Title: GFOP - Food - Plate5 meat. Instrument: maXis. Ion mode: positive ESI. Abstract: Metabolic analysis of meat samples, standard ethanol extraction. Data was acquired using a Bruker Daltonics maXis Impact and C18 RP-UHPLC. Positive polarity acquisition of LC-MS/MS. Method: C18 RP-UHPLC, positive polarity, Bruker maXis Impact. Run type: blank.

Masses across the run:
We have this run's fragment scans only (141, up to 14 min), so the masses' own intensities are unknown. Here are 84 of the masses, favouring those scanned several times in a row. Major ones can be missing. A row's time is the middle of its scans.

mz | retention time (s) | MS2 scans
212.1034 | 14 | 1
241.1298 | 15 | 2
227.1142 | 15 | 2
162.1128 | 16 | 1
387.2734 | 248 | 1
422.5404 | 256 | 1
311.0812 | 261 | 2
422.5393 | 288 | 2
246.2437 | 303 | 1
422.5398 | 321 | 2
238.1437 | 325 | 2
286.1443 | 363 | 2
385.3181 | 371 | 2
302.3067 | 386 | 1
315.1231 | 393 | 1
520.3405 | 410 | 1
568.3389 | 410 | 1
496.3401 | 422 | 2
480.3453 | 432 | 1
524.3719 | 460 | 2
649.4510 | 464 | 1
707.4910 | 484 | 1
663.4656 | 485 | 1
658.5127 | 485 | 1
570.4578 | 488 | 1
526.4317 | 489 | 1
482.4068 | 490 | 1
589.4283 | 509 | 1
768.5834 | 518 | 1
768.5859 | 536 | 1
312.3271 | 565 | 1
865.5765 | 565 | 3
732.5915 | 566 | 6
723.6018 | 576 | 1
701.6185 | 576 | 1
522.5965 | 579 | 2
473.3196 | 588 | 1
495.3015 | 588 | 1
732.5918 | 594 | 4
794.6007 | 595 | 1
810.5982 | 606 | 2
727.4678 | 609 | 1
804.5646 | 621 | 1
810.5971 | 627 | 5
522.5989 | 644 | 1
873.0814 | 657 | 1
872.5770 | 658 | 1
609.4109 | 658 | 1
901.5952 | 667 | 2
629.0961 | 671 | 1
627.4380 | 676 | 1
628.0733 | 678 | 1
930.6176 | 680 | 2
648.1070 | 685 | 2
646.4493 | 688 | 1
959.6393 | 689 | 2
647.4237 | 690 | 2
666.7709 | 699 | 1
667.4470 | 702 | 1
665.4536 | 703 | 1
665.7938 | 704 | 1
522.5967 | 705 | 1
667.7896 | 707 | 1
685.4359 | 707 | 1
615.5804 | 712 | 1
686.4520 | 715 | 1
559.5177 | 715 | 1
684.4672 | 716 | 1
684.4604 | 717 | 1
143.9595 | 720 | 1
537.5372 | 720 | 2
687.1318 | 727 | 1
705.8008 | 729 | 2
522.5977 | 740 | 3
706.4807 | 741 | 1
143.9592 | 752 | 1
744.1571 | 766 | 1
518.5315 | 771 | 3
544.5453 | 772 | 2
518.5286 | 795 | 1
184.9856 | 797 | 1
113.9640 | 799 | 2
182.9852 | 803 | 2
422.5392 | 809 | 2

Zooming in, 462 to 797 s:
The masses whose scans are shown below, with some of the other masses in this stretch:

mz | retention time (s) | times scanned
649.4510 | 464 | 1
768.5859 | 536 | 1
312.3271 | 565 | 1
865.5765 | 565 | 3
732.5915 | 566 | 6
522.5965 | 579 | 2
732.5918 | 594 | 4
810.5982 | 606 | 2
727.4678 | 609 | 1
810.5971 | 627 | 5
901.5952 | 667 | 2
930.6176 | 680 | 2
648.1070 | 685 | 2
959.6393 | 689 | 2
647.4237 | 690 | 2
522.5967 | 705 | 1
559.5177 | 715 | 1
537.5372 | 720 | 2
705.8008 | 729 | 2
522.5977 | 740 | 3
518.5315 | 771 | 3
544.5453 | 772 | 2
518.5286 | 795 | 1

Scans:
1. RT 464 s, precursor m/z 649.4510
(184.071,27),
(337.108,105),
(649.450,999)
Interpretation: Ion formula probably C32H66NaO11+. Another ion of the same compound would help confirm this.

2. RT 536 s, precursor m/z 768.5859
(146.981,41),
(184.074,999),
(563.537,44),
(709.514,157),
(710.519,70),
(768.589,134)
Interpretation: Mass differences fit C3H9N to 709.514. Ion formula probably C44H83NO7P+. Another ion of the same compound would help confirm this. (p = 0.64)

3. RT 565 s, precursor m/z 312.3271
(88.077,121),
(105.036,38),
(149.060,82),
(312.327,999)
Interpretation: Ion formula C20H42NO+; adduct and structure open. This scan alone may not settle the call. (p = 0.96)

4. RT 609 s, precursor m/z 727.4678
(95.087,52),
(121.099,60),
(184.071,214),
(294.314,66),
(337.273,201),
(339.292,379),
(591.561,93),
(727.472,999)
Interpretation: By mass alone: 95.087 C7H11+. Formula candidates: C41H69NaO7P+ 0.13. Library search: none.

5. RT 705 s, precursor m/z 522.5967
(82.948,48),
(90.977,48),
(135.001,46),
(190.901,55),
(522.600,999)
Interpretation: Ion formula probably C36H76N+.

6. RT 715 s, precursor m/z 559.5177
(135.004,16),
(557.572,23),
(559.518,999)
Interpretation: Ion formula C34H68N2NaO2+; adduct and structure open. Another ion of the same compound would help confirm this.

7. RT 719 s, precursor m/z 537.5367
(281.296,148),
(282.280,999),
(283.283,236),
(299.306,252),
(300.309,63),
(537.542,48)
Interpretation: Assigned product ions: 299.306 C18H39N2O+, 282.280 C18H36NO+. [M+H]+ of C34H68N2O2; a weak lead is N-[2-(hexadecanoylamino)ethyl]hexadecanamide, CCCCCCCCCCCCCCCC(=O)NCCNC(=O)CCCCCCCCCCCCCCC or something close to it. (p = 0.68) Likely class: Fatty Acyls.

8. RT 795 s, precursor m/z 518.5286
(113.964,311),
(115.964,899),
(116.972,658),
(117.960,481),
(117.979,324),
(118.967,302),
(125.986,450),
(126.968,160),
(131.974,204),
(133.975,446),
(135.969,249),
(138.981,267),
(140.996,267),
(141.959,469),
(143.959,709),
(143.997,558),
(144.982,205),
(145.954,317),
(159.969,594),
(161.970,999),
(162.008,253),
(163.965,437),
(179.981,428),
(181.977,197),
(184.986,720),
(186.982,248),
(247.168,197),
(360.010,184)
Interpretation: Likely inorganic or metal-containing ion. (p = 0.65)

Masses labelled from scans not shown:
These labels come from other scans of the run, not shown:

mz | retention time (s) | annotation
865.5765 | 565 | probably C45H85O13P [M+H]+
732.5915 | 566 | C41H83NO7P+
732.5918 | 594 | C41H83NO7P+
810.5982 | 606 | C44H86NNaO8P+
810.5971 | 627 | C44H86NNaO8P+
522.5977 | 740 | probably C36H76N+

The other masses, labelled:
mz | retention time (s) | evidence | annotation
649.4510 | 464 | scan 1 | tentatively C32H66NaO11+
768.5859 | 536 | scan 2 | tentatively C44H83NO7P+
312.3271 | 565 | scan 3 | probably C20H42NO+
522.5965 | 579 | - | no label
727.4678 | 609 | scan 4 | no label
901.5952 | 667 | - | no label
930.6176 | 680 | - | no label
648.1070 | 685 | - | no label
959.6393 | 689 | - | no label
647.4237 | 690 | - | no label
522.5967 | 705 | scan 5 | tentatively C36H76N+
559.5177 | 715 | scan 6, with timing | probably [M+Na]+ of the molecule that gives 537.5372 (tentatively N-[2-(hexadecanoylamino)ethyl]hexadecanamide or an isomer), usually a lab contaminant
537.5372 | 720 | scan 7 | tentatively N-[2-(hexadecanoylamino)ethyl]hexadecanamide or an isomer, C34H68N2O2 [M+H]+, usually a lab contaminant
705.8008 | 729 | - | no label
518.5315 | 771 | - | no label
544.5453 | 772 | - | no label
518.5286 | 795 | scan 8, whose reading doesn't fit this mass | no label

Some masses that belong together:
- At 720 s, 2 masses probably come from one molecule, tentatively N-[2-(hexadecanoylamino)ethyl]hexadecanamide or an isomer (C34H68N2O2), usually a lab contaminant: 537.5372 [M+H]+ and 559.5177 [M+Na]+.